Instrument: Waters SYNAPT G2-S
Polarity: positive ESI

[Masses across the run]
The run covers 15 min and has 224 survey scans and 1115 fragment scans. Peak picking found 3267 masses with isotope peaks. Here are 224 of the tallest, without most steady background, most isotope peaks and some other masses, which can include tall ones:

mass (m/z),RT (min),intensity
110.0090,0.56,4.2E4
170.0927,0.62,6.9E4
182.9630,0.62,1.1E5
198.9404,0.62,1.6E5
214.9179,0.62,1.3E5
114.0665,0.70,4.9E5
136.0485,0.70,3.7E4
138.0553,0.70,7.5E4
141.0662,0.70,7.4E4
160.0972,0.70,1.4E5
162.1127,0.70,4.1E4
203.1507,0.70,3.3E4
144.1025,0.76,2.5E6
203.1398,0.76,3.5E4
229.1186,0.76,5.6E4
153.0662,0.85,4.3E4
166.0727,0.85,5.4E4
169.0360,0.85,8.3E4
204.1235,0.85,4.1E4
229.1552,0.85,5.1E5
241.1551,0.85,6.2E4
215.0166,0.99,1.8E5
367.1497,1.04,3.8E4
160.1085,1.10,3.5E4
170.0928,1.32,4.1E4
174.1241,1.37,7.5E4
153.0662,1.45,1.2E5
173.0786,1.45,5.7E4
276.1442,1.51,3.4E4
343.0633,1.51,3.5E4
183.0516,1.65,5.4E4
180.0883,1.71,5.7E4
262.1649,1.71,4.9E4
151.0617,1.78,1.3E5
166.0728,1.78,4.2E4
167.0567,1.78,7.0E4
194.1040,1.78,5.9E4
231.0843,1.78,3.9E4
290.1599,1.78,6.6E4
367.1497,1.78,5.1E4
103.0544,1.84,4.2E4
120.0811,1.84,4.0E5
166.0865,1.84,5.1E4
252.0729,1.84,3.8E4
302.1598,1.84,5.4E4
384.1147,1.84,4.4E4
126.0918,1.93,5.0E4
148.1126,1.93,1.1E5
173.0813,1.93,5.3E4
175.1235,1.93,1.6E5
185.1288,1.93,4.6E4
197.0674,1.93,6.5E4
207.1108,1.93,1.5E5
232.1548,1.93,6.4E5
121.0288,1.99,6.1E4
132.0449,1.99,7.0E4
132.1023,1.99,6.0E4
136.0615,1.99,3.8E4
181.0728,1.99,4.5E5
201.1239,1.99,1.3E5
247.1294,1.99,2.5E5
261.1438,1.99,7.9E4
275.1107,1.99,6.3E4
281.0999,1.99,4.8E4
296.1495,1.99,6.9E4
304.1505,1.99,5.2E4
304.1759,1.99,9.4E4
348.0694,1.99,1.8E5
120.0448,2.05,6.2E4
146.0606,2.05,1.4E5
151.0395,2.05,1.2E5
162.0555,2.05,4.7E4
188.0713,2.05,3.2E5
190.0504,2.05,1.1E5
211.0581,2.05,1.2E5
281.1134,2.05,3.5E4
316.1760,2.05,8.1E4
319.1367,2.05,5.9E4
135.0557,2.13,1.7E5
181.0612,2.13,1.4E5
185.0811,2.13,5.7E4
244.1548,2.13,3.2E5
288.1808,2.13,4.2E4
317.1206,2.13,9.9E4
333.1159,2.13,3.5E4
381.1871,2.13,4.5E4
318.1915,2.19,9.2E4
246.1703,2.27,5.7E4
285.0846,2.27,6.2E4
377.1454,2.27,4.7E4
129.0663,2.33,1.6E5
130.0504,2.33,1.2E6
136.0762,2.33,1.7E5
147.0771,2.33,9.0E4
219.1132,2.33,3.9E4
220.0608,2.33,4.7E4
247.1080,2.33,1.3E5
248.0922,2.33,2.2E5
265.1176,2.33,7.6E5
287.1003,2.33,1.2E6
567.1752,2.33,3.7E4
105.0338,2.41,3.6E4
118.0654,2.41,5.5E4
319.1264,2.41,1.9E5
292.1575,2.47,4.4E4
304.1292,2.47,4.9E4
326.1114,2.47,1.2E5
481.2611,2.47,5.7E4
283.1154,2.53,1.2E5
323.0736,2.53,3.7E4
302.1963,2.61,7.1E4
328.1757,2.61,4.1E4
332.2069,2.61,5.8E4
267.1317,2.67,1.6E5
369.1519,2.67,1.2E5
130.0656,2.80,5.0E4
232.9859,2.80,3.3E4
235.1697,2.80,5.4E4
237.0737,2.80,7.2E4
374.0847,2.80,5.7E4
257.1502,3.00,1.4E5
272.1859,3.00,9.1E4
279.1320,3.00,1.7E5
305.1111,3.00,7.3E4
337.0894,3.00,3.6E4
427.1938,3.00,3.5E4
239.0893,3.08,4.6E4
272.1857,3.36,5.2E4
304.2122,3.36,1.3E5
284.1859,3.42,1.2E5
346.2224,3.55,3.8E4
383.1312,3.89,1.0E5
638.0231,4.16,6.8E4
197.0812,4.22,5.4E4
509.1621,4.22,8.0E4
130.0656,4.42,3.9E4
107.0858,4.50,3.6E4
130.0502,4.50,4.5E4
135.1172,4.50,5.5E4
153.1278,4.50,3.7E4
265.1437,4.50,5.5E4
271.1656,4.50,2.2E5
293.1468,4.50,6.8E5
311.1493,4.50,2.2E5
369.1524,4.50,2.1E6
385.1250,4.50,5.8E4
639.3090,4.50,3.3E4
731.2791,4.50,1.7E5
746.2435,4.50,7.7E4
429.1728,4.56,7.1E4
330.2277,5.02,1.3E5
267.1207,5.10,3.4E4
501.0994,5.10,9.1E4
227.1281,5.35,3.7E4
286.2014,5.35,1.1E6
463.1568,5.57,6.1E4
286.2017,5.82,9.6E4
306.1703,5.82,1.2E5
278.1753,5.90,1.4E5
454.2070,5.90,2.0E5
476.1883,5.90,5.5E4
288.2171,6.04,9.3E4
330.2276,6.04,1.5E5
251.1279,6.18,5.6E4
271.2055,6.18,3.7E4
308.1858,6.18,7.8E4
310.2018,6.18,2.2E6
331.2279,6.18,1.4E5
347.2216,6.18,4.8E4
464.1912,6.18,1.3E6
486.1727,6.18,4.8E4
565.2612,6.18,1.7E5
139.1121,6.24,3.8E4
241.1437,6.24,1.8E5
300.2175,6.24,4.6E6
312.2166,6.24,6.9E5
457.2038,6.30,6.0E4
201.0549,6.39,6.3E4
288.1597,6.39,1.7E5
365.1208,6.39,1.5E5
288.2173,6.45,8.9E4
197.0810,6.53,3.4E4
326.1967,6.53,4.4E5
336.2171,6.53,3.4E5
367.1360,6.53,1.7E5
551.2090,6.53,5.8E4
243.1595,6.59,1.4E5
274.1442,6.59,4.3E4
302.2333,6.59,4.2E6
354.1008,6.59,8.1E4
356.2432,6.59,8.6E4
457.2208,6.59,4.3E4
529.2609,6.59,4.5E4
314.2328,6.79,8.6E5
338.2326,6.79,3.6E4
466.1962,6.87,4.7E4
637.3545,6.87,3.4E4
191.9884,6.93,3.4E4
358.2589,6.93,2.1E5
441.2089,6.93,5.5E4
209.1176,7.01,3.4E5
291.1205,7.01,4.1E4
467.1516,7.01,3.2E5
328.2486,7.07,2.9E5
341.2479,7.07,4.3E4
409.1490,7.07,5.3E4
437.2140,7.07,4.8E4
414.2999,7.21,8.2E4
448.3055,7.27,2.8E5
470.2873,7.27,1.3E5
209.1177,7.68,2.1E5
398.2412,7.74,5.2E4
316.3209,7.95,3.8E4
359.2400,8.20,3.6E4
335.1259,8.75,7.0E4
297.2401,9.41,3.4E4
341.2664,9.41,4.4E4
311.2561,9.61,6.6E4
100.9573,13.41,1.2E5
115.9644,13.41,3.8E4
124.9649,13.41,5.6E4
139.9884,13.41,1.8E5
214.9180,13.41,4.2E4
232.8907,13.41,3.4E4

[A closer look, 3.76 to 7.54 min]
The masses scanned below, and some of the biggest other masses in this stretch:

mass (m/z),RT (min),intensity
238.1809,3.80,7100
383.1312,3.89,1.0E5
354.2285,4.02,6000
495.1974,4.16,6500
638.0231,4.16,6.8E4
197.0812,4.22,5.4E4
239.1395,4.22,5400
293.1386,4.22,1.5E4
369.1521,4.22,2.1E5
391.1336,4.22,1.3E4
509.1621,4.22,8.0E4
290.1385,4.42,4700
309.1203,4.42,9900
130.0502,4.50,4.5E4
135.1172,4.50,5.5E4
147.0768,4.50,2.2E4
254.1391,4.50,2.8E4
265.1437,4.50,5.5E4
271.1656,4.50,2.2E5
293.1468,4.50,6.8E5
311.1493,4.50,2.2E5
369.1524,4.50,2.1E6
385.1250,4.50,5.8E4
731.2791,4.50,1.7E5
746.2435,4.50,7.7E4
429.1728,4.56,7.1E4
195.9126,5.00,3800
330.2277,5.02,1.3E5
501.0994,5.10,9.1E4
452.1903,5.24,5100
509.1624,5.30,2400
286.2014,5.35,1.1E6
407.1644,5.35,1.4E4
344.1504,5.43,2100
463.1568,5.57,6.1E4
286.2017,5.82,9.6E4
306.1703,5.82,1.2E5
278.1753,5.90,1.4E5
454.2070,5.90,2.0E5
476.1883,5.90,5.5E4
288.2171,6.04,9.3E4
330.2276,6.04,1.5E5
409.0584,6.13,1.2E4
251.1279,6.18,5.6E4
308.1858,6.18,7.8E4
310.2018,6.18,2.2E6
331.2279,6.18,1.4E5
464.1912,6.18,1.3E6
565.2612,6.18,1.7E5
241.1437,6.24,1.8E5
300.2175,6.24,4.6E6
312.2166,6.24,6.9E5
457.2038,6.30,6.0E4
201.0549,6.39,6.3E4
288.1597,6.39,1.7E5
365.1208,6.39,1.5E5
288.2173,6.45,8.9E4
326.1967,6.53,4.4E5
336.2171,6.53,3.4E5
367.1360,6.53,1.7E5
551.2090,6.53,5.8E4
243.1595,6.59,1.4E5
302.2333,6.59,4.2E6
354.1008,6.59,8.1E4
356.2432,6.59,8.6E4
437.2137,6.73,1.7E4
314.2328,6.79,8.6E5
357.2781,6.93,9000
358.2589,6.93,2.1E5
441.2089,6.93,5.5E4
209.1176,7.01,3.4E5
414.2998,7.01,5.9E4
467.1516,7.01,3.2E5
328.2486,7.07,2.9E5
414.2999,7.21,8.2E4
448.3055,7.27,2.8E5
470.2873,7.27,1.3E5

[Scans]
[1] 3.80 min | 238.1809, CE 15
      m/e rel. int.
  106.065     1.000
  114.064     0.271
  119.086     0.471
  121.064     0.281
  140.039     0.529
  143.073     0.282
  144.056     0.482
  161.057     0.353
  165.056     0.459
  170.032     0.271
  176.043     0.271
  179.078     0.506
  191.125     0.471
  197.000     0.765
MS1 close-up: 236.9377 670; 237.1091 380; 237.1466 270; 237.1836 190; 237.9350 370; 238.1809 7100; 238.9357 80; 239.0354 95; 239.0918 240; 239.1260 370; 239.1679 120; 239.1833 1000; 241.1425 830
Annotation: Best ion formula, uncertain: C14H24NO2+. This scan alone may not settle the call. Some main peaks are unassigned, so the spectrum may be mixed.

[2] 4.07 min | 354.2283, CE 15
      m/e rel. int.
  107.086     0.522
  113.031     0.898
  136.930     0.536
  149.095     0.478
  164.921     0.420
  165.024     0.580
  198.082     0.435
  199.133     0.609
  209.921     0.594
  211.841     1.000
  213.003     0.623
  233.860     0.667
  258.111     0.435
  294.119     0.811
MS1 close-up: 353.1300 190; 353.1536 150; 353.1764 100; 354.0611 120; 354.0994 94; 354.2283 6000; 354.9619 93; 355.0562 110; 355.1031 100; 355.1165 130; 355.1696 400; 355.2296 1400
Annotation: Best ion formula, uncertain: C19H32NO5+. This scan alone may not settle the call. Some main peaks are unassigned, so the spectrum may be mixed.

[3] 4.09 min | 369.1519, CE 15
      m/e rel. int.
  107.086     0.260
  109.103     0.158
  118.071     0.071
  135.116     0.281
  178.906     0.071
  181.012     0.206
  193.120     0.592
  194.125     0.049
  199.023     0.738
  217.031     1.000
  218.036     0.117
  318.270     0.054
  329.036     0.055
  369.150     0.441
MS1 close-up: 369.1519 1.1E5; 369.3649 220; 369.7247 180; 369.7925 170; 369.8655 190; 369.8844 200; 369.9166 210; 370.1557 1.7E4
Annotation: Best ion formula, uncertain: C16H26NaO8+.
Peak formulas, by exact mass:
  369.150 C16H26NaO8+ (precursor)
  217.031 C6H10NaO7+
  193.120 C10H18NaO2+
  135.116 C10H15+
  107.086 C8H11+

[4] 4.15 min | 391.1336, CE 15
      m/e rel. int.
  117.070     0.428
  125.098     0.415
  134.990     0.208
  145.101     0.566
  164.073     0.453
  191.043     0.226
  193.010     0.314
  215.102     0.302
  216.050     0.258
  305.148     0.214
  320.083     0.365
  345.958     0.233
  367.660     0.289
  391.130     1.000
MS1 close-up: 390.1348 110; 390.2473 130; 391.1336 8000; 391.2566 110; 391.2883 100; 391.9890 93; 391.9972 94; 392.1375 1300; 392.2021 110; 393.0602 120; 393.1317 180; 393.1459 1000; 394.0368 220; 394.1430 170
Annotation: Neutral losses: C6H8O6 to 215.102. Low-mass fragments fit 117.070 C9H9+.

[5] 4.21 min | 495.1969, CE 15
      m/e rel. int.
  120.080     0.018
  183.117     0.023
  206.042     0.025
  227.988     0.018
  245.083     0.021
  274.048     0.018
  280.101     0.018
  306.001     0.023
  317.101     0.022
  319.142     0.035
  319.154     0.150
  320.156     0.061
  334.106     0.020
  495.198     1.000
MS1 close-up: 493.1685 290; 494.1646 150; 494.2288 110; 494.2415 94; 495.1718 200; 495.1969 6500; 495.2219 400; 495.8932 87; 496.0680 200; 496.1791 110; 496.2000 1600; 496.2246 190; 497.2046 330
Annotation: Tentative formulas, best first: C23H31N2O10+, score 0.09.

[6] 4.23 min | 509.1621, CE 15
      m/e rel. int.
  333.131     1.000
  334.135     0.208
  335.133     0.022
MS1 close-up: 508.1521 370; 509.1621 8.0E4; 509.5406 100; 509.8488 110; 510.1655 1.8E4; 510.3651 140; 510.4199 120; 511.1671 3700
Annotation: Best ion formula, uncertain: C22H30NaO12+.
Peak formulas, by exact mass:
  333.131 C16H22NaO6+

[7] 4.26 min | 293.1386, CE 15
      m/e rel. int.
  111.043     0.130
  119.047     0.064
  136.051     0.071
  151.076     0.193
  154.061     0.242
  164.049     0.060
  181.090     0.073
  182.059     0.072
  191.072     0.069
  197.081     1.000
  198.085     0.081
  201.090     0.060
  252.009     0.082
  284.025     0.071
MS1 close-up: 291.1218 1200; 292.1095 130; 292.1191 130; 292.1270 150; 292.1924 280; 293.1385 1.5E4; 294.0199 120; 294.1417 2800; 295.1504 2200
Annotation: Best ion formula, uncertain: C16H21O5+.
Peak formulas, by exact mass:
  201.090 C13H13O2+ (C3H8O3 lost)
  197.081 C10H13O4+ (C6H8O lost)
  191.072 C11H11O3+
  151.076 C9H11O2+
  111.043 C6H7O2+

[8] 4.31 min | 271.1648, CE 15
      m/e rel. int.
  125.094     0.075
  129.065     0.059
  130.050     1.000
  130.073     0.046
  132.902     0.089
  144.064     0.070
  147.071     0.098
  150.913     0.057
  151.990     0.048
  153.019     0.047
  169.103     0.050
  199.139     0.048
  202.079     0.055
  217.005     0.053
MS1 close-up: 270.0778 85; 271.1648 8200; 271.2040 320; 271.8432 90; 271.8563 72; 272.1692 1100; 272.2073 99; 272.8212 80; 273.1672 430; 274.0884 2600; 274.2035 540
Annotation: C13H23N2O4+; most likely C13H22N2O4 as [M+H]+. No structure assigned. Likely class: Carboxylic acids and derivatives. This scan alone may not settle the call.
Peak formulas, by exact mass:
  144.064 C6H10NO3+
  130.050 C5H8NO3+
  129.065 C5H9N2O2+

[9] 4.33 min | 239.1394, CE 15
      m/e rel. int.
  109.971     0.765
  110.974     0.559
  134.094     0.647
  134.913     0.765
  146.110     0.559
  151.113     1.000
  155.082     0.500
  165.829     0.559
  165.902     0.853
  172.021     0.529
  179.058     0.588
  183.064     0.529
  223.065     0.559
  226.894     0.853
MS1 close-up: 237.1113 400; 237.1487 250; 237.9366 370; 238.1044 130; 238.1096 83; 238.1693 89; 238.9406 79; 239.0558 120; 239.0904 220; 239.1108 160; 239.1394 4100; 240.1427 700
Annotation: The ion is C12H19N2O3+. This scan alone may not settle the call. Some main peaks are unassigned, so the spectrum may be mixed.

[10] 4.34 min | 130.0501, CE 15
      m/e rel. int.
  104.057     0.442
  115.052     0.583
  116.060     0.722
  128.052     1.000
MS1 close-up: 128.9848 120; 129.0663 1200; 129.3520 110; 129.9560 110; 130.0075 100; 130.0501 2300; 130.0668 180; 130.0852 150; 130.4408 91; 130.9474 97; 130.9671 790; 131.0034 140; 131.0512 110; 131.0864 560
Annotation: Elutes with scan 8, which has this ion among its fragments, so it may be a piece broken off in the ion source. Without that clue: Best ion formula, uncertain: C5H8NO3+. Some main peaks are unassigned, so the spectrum may be mixed. The spectrum may be mixed.

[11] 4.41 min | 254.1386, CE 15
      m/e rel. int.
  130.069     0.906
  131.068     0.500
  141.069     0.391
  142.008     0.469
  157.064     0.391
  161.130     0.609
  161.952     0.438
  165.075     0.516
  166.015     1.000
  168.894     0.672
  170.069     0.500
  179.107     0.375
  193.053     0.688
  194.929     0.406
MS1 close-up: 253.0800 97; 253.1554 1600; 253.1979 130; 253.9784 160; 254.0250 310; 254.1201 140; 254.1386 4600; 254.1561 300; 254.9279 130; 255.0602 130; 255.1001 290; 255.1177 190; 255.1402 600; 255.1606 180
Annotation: Best ion formula, uncertain: C13H20NO4+. This scan alone may not settle the call. Some main peaks are unassigned, so the spectrum may be mixed.

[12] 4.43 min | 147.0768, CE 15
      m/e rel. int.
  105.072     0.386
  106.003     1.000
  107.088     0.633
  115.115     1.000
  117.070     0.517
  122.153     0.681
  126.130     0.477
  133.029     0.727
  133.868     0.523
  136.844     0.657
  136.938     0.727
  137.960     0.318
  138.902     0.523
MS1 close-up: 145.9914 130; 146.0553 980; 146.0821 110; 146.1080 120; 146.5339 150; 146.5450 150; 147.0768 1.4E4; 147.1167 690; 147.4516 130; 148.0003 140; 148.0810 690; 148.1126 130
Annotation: Best ion formula, uncertain: C5H11N2O3+. Possibly formed in the source. Some main peaks are unassigned, so the spectrum may be mixed.

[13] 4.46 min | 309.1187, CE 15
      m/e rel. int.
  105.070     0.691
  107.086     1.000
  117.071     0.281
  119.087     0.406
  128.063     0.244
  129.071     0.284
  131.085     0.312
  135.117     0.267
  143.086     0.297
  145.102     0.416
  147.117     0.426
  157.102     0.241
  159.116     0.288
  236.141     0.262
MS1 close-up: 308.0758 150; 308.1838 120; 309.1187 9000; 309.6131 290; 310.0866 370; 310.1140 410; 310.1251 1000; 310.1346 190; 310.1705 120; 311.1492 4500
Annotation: Low-mass fragments fit 157.102 C12H13+, 147.117 C11H15+, 145.102 C11H13+, 143.086 C11H11+, 135.117 C10H15+, 129.071 C10H9+, 119.087 C9H11+, 107.086 C8H11+, 105.070 C8H9+. Tentative formulas, best first: C12H21O9+, score 0.43; C13H17N4O5+, score 0.16.

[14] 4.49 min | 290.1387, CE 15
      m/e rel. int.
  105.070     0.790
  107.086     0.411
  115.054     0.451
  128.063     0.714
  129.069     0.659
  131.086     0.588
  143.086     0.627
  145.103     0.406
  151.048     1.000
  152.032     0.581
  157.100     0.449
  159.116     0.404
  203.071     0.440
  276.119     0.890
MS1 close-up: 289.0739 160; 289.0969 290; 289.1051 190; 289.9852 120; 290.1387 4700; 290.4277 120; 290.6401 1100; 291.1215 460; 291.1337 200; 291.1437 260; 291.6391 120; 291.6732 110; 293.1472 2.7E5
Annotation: Best ion formula, uncertain: C16H20NO4+.
Peak formulas, by exact mass:
  203.071 C12H11O3+ (C4H9NO lost)
  159.116 C12H15+
  157.100 C12H13+
  145.103 C11H13+
  143.086 C11H11+
  131.086 C10H11+
  129.069 C10H9+
  115.054 C9H7+
  107.086 C8H11+
  105.070 C8H9+

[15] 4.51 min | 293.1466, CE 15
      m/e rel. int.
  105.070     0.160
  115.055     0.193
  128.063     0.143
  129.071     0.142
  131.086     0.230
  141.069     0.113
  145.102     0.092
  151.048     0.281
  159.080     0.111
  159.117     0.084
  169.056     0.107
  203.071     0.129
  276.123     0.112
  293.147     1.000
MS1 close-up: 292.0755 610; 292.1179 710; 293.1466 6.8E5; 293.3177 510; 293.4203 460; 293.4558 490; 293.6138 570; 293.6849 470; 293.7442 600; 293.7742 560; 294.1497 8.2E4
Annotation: Elutes with scan 8, and the two masses fit one molecule, C13H22N2O4, as [M+H]+ there and [M+Na]+ here. That would make the ion C13H22N2NaO4+.
Peak formulas, by exact mass:
  293.147 C13H22N2NaO4+ (precursor)
  276.123 C13H19NNaO4+ (NH3 lost)
  159.117 C12H15+
  159.080 C11H11O+
  151.048 C5H8N2NaO2+
  145.102 C11H13+
  141.069 C11H9+
  131.086 C10H11+
  129.071 C10H9+
  115.055 C9H7+
  105.070 C8H9+

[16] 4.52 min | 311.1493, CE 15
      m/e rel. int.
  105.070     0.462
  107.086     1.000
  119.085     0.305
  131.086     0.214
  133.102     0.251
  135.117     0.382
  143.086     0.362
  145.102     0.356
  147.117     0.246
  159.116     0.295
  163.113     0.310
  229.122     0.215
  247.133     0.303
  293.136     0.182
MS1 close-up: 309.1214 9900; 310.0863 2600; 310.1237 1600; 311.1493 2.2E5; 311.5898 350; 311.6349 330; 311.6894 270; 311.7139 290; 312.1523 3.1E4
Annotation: C16H23O6+; most likely C16H22O6 as [M+H]+. No structure assigned.
Peak formulas, by exact mass:
  293.136 C16H21O5+ (H2O lost)
  247.133 C15H19O3+ (CH2O2 + H2O lost)
  229.122 C15H17O2+
  163.113 C11H15O+
  159.116 C12H15+
  147.117 C11H15+
  145.102 C11H13+
  143.086 C11H11+
  135.117 C10H15+
  133.102 C10H13+
  131.086 C10H11+
  119.085 C9H11+
  107.086 C8H11+
  105.070 C8H9+

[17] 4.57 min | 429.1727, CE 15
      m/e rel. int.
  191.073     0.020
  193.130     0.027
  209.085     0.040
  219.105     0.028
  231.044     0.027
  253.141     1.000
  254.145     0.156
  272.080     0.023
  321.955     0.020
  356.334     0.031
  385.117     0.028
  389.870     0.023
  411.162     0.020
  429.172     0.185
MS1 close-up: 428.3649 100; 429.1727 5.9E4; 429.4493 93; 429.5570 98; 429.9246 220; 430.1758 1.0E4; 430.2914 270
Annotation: The ion is C18H30NaO10+. This scan alone may not settle the call.
Peak formulas, by exact mass:
  429.172 C18H30NaO10+ (precursor)
  253.141 C12H22NaO4+

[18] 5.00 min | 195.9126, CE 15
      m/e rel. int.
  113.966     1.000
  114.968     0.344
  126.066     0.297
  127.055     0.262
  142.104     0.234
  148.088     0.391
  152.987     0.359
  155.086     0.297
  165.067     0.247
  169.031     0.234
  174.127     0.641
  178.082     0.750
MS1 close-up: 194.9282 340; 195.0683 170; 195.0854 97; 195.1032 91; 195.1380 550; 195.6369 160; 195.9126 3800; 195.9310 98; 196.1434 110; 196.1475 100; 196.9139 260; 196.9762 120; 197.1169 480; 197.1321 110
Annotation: No annotation.

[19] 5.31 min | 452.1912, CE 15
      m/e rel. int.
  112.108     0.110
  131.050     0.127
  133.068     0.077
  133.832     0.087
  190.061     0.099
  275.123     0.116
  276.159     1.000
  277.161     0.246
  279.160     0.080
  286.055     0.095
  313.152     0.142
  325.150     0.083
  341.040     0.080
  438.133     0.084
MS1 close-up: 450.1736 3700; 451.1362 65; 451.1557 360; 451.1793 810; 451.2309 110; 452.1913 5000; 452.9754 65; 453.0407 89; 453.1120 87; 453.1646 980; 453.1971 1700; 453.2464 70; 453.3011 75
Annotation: C22H30NO9+; most likely C22H29NO9 as [M+H]+. No structure assigned. Likely class: Organooxygen compounds. This scan alone may not settle the call.
Peak formulas, by exact mass:
  325.150 C13H25O9+
  286.055 C11H12NO8+
  279.160 C16H23O4+
  276.159 C16H22NO3+
  131.050 C9H7O+

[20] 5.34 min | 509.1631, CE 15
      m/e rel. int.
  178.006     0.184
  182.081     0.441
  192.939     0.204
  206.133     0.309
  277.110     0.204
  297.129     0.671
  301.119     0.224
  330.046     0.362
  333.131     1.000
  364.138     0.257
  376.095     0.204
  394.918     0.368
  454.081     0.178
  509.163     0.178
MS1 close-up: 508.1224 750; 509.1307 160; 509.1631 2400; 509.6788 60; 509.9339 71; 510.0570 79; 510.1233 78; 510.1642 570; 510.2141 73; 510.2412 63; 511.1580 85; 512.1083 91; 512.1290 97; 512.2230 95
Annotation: Neutral losses: C6H8O6 to 333.131.

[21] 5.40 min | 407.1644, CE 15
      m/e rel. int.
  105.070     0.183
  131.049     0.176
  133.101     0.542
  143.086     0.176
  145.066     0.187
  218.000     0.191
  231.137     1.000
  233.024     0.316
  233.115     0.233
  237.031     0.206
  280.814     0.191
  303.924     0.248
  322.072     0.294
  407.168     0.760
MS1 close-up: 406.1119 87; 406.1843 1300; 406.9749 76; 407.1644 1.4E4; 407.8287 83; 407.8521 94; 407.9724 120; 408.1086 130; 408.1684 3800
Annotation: Low-mass fragments fit 143.086 C11H11+, 133.101 C10H13+, 105.070 C8H9+. Tentative formulas, best first: C20H27N2O5S+, score 0.10.

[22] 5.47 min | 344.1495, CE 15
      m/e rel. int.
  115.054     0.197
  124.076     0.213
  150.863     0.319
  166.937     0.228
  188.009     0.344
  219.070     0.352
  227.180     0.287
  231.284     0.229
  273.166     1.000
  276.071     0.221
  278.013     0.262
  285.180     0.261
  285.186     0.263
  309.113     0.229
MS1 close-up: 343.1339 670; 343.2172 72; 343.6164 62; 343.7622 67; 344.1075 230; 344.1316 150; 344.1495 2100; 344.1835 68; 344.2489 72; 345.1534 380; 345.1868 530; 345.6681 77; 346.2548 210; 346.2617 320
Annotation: Neutral losses: H2O + NH3 to 309.113. Low-mass fragments fit 115.054 C9H7+.

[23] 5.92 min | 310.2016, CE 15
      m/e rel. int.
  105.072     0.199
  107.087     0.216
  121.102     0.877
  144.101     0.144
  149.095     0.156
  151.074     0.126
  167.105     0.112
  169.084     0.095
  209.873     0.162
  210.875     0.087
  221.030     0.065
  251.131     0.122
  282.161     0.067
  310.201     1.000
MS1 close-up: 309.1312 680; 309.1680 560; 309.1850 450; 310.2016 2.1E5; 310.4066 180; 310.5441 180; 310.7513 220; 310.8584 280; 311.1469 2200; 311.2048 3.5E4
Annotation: Best ion formula, uncertain: C17H28NO4+.
Peak formulas, by exact mass:
  310.201 C17H28NO4+ (precursor)
  149.095 C10H13O+
  144.101 C7H14NO2+
  121.102 C9H13+
  107.087 C8H11+

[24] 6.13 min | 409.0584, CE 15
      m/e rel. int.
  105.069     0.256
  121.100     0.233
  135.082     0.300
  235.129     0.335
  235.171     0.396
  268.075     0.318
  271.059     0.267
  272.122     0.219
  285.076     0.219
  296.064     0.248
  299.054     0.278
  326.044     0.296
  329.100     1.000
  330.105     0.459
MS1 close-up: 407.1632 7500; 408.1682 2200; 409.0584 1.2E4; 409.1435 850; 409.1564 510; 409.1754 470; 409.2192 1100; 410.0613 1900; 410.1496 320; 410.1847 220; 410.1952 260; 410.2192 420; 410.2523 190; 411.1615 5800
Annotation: Neutral losses: SO3 to 329.100. Low-mass fragments fit 135.082 C9H11O+.

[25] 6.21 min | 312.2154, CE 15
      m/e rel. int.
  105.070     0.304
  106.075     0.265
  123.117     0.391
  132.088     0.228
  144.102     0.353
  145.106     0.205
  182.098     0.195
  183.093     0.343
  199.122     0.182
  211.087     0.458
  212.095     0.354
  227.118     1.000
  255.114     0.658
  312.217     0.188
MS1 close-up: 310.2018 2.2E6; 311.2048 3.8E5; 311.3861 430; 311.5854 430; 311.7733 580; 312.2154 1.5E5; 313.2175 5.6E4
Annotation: Best ion formula, uncertain: C17H30NO4+. This scan alone may not settle the call. Some main peaks are unassigned, so the spectrum may be mixed.

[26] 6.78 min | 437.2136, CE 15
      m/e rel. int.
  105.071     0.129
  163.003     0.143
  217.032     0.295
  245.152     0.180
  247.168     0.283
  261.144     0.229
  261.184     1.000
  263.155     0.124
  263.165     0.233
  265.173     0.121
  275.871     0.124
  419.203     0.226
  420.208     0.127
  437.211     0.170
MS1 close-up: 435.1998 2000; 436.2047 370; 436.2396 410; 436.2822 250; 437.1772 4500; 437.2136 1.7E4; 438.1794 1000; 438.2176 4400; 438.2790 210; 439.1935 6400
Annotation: Neutral losses: H2O to 419.203, C6H8O6 to 261.184.

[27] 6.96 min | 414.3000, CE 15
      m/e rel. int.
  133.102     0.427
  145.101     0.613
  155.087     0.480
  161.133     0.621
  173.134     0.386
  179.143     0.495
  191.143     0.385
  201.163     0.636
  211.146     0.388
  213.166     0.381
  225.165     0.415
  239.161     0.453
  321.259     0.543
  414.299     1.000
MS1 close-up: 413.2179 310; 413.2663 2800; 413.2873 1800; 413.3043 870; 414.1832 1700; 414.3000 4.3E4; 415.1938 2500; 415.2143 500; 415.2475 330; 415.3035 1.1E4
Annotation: Best ion formula, uncertain: C26H40NO3+.
Peak formulas, by exact mass:
  414.299 C26H40NO3+ (precursor)
  321.259 C24H33+ (C2H7NO3 lost)
  225.165 C17H21+
  201.163 C15H21+
  191.143 C13H19O+
  179.143 C12H19O+
  161.133 C12H17+
  155.087 C12H11+
  145.101 C11H13+
  133.102 C10H13+

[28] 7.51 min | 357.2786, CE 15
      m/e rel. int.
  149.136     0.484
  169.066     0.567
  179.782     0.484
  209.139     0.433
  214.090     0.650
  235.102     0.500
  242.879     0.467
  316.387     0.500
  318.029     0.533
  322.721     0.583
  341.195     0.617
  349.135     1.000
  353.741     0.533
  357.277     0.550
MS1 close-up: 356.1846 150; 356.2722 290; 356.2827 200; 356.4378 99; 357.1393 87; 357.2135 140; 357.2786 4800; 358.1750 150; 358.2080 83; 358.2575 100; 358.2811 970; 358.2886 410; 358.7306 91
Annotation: Best ion formula, uncertain: C24H37O2+. This scan alone may not settle the call. Some main peaks are unassigned, so the spectrum may be mixed.

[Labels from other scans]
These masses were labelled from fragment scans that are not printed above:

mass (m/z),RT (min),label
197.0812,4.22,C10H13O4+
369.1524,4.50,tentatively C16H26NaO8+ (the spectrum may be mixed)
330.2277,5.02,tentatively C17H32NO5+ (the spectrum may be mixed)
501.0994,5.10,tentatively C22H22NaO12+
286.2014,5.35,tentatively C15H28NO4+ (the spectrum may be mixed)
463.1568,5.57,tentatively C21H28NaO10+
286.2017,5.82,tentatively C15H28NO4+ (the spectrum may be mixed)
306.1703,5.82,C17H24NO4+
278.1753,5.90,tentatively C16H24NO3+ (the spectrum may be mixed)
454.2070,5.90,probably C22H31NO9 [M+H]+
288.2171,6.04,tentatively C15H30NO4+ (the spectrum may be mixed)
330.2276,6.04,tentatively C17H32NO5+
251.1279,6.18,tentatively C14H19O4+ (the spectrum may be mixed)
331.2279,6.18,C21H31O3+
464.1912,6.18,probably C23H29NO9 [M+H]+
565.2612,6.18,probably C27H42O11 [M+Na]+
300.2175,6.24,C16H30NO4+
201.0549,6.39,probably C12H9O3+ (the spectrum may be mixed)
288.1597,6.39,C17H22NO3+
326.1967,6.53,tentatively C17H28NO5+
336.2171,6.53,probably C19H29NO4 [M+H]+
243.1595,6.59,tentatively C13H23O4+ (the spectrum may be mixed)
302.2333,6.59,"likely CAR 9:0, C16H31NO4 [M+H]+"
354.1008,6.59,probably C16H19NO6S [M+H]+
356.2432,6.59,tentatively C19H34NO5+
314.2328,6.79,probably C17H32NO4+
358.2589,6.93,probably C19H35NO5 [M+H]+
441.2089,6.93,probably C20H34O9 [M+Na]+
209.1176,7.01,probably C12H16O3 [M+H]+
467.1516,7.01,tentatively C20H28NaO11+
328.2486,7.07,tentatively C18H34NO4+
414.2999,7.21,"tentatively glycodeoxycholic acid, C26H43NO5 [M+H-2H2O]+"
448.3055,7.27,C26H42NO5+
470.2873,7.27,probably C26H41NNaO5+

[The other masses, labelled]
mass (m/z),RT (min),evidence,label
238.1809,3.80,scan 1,tentatively C14H24NO2+ (the spectrum may be mixed)
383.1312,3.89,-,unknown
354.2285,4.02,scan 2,tentatively C19H32NO5+ (the spectrum may be mixed)
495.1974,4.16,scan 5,unknown
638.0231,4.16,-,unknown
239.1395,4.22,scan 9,probably C12H19N2O3+ (the spectrum may be mixed)
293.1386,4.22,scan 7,tentatively C16H21O5+
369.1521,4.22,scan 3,tentatively C16H26NaO8+
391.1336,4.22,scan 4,unknown
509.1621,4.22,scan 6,tentatively C22H30NaO12+
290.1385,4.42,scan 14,tentatively C16H20NO4+
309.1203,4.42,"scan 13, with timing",probably [M+K]+ of the molecule that gives 293.1468 (C13H22N2O4)
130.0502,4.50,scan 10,tentatively C5H8NO3+ (the spectrum may be mixed)
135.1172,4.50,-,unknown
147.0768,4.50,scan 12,tentatively C5H11N2O3+ (the spectrum may be mixed)
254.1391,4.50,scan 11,tentatively C13H20NO4+ (the spectrum may be mixed)
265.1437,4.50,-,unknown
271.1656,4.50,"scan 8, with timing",probably [M+H]+ of the molecule that gives 293.1468 (C13H22N2O4)
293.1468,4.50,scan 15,probably C13H22N2O4 [M+Na]+
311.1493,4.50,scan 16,probably C16H22O6 [M+H]+
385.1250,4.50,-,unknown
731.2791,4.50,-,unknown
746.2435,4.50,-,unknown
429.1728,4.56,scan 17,probably C18H30NaO10+
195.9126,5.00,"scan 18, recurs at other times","unknown (perhaps background, or a peak's tail)"
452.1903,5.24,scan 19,probably C22H29NO9 [M+H]+
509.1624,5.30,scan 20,unknown
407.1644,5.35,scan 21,unknown
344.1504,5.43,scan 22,unknown
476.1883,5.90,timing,probably [M+Na]+ of the molecule that gives 454.2070 (C22H31NO9)
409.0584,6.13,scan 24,unknown
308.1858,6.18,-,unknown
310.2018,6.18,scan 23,tentatively C17H28NO4+
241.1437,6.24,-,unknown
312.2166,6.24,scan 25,tentatively C17H30NO4+ (the spectrum may be mixed)
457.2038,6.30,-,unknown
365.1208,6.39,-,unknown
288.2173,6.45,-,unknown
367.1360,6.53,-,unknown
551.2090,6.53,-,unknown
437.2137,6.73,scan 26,unknown
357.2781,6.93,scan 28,tentatively C24H37O2+ (the spectrum may be mixed)
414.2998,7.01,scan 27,tentatively C26H40NO3+

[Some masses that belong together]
- At 4.50 min, 3 masses probably come from one molecule, C13H22N2O4: 293.1468 [M+Na]+, 271.1656 [M+H]+ and 309.1203 [M+K]+.
- At 5.90 min, 2 masses probably come from one molecule, C22H31NO9: 454.2070 [M+H]+ and 476.1883 [M+Na]+.